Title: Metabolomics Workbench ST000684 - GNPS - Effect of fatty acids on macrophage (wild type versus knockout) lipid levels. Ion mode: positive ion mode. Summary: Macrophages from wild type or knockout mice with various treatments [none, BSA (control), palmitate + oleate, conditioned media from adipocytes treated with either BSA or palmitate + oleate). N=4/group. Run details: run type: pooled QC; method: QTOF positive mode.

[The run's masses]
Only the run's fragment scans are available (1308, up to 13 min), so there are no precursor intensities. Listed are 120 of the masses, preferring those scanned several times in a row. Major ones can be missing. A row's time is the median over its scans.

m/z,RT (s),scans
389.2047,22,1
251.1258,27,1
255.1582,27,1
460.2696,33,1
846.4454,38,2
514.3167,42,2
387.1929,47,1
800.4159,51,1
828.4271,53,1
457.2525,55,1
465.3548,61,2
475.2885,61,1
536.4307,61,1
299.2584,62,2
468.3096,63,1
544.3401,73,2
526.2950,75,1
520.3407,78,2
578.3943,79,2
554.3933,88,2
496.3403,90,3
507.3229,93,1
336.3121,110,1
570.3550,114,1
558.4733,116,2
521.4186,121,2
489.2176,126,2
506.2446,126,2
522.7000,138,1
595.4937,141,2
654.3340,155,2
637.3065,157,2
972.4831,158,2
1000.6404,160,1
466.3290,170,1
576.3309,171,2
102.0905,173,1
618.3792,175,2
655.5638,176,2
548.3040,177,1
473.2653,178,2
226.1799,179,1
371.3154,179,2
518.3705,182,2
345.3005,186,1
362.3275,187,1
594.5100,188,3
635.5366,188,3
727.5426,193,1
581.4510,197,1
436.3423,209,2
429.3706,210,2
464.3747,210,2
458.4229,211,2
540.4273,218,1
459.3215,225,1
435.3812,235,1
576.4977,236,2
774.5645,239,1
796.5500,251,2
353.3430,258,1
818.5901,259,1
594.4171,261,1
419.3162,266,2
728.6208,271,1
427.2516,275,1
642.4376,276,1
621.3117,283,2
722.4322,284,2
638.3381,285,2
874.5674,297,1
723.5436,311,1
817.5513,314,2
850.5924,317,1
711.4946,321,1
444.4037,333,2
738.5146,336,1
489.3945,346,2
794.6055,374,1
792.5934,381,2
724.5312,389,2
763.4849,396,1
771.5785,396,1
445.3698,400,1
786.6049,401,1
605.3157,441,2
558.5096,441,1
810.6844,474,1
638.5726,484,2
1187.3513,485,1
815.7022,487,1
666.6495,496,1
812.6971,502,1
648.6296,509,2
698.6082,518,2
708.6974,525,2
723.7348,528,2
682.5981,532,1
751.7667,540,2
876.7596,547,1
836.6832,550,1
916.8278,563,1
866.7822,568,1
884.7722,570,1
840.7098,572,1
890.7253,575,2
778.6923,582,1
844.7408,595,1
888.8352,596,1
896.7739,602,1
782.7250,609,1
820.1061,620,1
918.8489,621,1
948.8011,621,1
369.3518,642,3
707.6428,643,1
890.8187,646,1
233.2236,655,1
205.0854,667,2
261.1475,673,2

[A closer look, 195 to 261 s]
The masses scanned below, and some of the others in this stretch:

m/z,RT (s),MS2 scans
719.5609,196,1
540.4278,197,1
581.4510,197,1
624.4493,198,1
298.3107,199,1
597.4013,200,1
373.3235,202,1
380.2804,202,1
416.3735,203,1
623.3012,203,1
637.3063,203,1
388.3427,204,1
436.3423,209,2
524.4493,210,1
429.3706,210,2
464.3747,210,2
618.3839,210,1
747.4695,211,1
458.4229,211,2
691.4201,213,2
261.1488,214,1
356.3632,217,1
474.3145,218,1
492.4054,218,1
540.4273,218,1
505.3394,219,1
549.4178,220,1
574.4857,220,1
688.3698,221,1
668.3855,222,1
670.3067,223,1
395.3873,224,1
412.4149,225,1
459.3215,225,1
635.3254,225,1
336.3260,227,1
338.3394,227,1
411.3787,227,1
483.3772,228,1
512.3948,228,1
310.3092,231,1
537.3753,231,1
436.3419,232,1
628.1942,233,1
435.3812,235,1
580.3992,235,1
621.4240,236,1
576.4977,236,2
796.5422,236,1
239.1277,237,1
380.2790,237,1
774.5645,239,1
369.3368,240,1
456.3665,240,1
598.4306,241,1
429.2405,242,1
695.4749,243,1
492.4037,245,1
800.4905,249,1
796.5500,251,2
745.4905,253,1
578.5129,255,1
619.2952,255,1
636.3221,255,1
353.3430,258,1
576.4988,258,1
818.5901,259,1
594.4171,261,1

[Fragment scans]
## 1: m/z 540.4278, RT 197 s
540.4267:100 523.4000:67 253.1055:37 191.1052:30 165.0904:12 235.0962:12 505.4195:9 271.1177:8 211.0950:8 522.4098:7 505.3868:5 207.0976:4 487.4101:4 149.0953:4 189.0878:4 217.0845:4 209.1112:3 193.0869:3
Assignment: Tentative composition C31H58NO6+. Confidence 0.69.
Peak formulas, by exact mass:
  149.0953 = C10H13O+
  165.0904 = C10H13O2+
  191.1052 = C12H15O2+
  211.0950 = C11H15O4+
  217.0845 = C13H13O3+
  235.0962 = C13H15O4+
  253.1055 = C13H17O5+
  271.1177 = C13H19O6+
  505.3868 = C31H53O5+ (H2O + NH3 lost)
  523.4000 = C31H55O6+ (NH3 lost)
  540.4267 = C31H58NO6+ (precursor)

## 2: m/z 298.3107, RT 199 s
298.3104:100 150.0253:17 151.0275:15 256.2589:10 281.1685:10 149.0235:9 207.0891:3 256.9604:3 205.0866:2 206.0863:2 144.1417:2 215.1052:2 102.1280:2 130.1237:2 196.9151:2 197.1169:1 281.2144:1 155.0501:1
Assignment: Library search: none. No formula scored well. By mass alone: 102.1280 C6H16N+.

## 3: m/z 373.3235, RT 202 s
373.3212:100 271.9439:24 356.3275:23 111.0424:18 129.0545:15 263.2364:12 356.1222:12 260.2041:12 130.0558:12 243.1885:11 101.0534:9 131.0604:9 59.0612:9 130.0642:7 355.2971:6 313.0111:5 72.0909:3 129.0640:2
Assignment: Tentative composition C22H43O4+. What was isolated is the M+2 isotope of that ion.

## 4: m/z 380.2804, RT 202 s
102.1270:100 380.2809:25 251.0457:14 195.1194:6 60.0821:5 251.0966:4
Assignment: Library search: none. Ranked ion formulas (unconfirmed): C22H38NO4+, score 0.34. By mass alone: 102.1270 C6H16N+.

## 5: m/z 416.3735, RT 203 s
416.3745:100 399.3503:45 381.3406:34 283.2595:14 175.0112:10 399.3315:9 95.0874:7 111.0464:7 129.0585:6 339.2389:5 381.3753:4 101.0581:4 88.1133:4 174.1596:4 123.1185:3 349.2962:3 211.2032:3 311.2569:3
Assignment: Tentative composition C24H50NO4+. This scan alone may not settle the call.

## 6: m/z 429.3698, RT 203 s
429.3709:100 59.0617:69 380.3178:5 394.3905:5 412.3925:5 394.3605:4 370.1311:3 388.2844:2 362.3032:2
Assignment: Ion formula C24H49N2O4+; adduct and structure open. This ion alone may not settle the call.

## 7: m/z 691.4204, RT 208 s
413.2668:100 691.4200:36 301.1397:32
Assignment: Ion formula C40H60NaO8+; adduct and structure open. This scan alone may not settle the call. Confidence 0.94.
Peak formulas, by exact mass:
  301.1397 = C16H22NaO4+
  691.4200 = C40H60NaO8+ (precursor)

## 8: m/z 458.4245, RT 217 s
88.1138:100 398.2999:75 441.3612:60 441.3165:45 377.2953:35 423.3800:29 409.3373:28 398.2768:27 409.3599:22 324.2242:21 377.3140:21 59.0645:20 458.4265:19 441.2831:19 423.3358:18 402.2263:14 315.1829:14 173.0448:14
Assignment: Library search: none. No formula scored well.

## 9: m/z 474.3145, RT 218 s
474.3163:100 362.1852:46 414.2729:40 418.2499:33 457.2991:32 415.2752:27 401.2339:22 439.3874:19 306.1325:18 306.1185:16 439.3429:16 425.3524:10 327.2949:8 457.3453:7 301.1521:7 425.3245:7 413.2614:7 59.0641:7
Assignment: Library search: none. No formula scored well. Precursor loses C4H8 to 418.2499.

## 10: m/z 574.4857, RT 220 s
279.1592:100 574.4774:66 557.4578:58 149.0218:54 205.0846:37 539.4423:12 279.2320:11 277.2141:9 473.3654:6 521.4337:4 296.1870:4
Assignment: Tentative composition C36H64NO4+. Confidence 0.65.
Peak formulas, by exact mass:
  205.0846 = C12H13O3+
  277.2141 = C18H29O2+
  279.1592 = C16H23O4+
  279.2320 = C18H31O2+
  539.4423 = C36H59O3+ (H2O + NH3 lost)
  557.4578 = C36H61O4+ (NH3 lost)
  574.4774 = C36H64NO4+ (precursor)

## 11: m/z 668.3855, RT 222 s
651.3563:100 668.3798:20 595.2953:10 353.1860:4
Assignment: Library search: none. Ranked ion formulas (unconfirmed): C44H50N3O3+, score 0.20. Precursor loses NH3 to 651.3563.

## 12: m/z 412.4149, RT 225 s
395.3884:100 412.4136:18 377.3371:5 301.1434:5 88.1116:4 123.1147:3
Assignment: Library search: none. Ranked ion formulas (unconfirmed): C26H54NO2+, score 0.76. If right, neutral C26H53NO2, [M+H]+. If C26H54NO2+: fragment formulas: 395.3884 C26H51O2+, 88.1116 C5H14N+. Precursor loses NH3 to 395.3884.

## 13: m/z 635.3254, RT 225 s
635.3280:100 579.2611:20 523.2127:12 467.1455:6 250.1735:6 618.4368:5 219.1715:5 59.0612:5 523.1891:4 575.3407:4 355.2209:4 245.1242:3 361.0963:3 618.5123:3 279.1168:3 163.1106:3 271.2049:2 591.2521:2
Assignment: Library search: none. No formula scored well. Precursor loses C4H8 to 579.2611. By mass alone: 59.0612 C2H7N2+.

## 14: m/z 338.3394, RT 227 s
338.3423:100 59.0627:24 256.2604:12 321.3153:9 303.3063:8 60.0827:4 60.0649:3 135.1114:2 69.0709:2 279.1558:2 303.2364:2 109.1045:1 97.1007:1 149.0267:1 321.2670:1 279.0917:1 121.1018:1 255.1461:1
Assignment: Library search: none. No formula scored well. By mass alone: 135.1114 C5H15N2O2+, 97.1007 C7H13+.

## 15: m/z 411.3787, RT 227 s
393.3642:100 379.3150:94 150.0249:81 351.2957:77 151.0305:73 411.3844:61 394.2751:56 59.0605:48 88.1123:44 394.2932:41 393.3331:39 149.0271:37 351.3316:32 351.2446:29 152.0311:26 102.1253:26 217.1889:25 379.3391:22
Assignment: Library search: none. No formula scored well. By mass alone: 88.1123 C5H14N+, 59.0605 C2H7N2+.

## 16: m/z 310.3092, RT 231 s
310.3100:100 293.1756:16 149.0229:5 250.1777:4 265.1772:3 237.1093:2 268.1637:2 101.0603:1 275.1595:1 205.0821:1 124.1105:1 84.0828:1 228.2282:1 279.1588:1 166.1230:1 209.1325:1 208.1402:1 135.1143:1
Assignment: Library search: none. No formula scored well. By mass alone: 101.0603 C5H9O2+.

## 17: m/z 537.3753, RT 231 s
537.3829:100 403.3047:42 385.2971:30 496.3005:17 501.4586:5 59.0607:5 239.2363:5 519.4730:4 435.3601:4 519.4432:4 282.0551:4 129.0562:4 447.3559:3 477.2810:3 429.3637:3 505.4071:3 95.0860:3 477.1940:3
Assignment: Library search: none. No formula scored well. By mass alone: 95.0860 C7H11+, 59.0607 C2H7N2+.

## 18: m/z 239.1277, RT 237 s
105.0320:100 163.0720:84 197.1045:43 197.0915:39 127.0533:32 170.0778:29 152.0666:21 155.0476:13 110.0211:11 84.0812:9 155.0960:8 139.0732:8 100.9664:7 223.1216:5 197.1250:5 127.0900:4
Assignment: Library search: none. No formula scored well. By mass alone: 84.0812 C5H10N+.

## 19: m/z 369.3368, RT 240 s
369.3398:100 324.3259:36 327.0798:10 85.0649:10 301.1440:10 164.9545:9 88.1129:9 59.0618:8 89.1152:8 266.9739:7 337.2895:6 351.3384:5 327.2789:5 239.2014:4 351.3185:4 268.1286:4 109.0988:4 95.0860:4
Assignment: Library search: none. No formula scored well. By mass alone: 95.0860 C7H11+, 88.1129 C5H14N+.

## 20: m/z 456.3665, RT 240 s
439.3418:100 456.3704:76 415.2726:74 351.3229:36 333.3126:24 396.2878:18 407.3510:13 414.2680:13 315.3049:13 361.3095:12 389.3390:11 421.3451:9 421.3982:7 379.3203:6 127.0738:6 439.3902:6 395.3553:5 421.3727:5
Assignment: Ion C26H50NO5+, likely [M+NH4]+ of C26H46O5; structure open. Confidence 0.87.
Peak formulas, by exact mass:
  315.3049 = C23H39+
  333.3126 = C23H41O+
  351.3229 = C23H43O2+
  361.3095 = C24H41O2+
  379.3203 = C24H43O3+ (C2H7NO2 lost)
  396.2878 = C23H40O5+•
  439.3418 = C26H47O5+ (NH3 lost)
  456.3704 = C26H50NO5+ (precursor)
Structure candidates for C26H46O5 [M+NH4]+, most likely first:
  CCCCCCCCCCCCCCCCCC=C1CC(CO)(COC(C)=O)OC1=O 23%
  something else 77%

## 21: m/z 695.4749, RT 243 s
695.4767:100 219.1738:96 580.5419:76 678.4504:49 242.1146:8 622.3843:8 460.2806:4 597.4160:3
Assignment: Tentative composition C40H63N4O6+. Confidence 0.67.
Peak formulas, by exact mass:
  219.1738 = C15H23O+
  622.3843 = C36H52N3O6+ (C4H11N lost)
  678.4504 = C40H60N3O6+ (NH3 lost)
  695.4767 = C40H63N4O6+ (precursor)

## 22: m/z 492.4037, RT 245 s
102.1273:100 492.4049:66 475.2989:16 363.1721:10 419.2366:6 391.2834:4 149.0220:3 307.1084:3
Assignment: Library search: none. Ranked ion formulas (unconfirmed): C30H54NO4+, score 0.38. By mass alone: 102.1273 C6H16N+.

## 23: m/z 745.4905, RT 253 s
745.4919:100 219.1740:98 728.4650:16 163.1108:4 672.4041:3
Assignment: Tentatively CC(C)(C)c1cc(Cn2c(=O)n(Cc3cc(C(C)(C)C)c(O)c(C(C)(C)C)c3)c(=O)n(Cc3cc(C(C)(C)C)c(O)c(C(C)(C)C)c3)c2=O)ccc1O (C44H61N3O6, [M+NH4]+). Confidence 0.67. Likely class: Benzene and substituted derivatives.
Peak formulas, by exact mass:
  163.1108 = C11H15O+
  219.1740 = C15H23O+
  728.4650 = C44H62N3O6+ (NH3 lost)
  745.4919 = C44H65N4O6+ (precursor)
Structure candidates for C44H61N3O6 [M+NH4]+, most likely first:
  CC(C)(C)c1cc(Cn2c(=O)n(Cc3cc(C(C)(C)C)c(O)c(C(C)(C)C)c3)c(=O)n(Cc3cc(C(C)(C)C)c(O)c(C(C)(C)C)c3)c2=O)ccc1O 67%
  something else 33%

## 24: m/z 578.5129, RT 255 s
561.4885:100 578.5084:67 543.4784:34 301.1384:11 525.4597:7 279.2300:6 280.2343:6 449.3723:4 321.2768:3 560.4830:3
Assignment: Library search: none. Ranked ion formulas (unconfirmed): C36H68NO4+, score 0.72. If right, neutral C36H64O4, [M+NH4]+. If C36H68NO4+: peaks explained: 561.4885 C36H65O4+, 543.4784 C36H63O3+, 279.2300 C18H31O2+.

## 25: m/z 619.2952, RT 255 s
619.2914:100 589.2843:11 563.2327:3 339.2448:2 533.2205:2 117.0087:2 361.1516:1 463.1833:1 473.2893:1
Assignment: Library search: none. No formula scored well. Precursor loses CH2O to 589.2843, C4H8 to 563.2327.

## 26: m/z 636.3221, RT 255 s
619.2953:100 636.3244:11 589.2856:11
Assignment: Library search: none. Ranked ion formulas (unconfirmed): C40H47NO4P+, score 0.19; C36H44F2N3O5+, score 0.11. Precursor loses NH3 to 619.2953.

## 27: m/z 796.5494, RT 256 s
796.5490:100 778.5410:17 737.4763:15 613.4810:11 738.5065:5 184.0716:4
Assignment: Tentative composition C44H79NO9P+. Confidence 0.58.
Peak formulas, by exact mass:
  737.4763 = C41H70O9P+ (C3H9N lost)
  738.5065 = C41H73NO8P+ (C3H6O lost)
  778.5410 = C44H77NO8P+ (H2O lost)
  796.5490 = C44H79NO9P+ (precursor)

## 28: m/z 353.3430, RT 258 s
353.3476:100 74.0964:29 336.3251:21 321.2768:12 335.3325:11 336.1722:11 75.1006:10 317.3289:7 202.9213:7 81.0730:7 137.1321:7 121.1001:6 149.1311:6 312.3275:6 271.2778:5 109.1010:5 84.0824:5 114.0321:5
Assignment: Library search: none. No formula scored well. Precursor loses H2O to 335.3325. By mass alone: 137.1321 C10H17+, 109.1010 C8H13+, 74.0964 C4H12N+.

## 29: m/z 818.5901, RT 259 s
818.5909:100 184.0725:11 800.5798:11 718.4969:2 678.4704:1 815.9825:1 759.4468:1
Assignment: Ion C44H85NO10P+, likely [M+H]+ of C44H84NO10P; structure open. Confidence 0.80. Likely class: Glycerophospholipids.
Peak formulas, by exact mass:
  184.0725 = C5H15NO4P+
  678.4704 = C35H69NO9P+
  718.4969 = C38H73NO9P+
  800.5798 = C44H83NO9P+ (H2O lost)
  818.5909 = C44H85NO10P+ (precursor)

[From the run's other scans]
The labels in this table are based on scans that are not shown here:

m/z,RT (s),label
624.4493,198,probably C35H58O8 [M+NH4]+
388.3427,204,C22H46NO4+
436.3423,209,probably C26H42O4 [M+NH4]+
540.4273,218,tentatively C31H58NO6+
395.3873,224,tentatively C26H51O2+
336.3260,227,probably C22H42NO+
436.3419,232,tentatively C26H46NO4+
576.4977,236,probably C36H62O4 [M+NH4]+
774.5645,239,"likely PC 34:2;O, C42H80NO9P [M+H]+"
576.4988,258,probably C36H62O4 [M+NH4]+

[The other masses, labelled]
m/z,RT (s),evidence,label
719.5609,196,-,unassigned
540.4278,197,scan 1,tentatively C31H58NO6+
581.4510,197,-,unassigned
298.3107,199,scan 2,unassigned
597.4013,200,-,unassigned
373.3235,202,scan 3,perhaps an isotope peak of C22H43O4+
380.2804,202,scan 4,unassigned
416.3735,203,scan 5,tentatively C24H50NO4+
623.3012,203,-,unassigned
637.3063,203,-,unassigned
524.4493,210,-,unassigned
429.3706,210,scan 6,probably C24H49N2O4+
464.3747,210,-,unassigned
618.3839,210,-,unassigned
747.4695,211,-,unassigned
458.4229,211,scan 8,unassigned
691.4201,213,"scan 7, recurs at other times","probably C40H60NaO8+ (perhaps background, or a peak's tail)"
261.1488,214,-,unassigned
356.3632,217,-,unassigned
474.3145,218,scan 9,unassigned
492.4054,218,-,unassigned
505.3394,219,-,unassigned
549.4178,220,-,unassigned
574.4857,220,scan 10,tentatively C36H64NO4+
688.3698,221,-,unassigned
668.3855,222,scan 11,unassigned
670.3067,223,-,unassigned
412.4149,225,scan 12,unassigned
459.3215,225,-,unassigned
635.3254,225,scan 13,unassigned
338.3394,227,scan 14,unassigned
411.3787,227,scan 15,unassigned
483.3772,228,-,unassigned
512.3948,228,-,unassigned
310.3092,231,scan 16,unassigned
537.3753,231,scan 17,unassigned
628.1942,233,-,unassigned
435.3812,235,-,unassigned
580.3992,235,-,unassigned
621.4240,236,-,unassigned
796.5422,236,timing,probably [M+Na]+ of the molecule that gives 774.5645 (likely PC 34:2;O)
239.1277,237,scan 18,unassigned
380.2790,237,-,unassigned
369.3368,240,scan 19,unassigned
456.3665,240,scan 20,probably C26H46O5 [M+NH4]+
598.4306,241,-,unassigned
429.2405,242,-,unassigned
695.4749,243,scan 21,tentatively C40H63N4O6+
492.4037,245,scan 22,unassigned
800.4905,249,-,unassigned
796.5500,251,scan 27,tentatively C44H79NO9P+
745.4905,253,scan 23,"tentatively CC(C)(C)c1cc(Cn2c(=O)n(Cc3cc(C(C)(C)C)c(O)c(C(C)(C)C)c3)c(=O)n(Cc3cc(C(C)(C)C)c(O)c(C(C)(C)C)c3)c2=O)ccc1O, C44H61N3O6 [M+NH4]+, usually a lab contaminant"
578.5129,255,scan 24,unassigned
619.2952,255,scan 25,unassigned
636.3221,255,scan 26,unassigned
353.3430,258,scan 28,unassigned
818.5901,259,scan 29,probably C44H84NO10P [M+H]+
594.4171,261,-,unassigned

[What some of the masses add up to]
- At 239 s, 2 masses probably come from one molecule, likely PC 34:2;O (C42H80NO9P): 774.5645 [M+H]+ and 796.5422 [M+Na]+.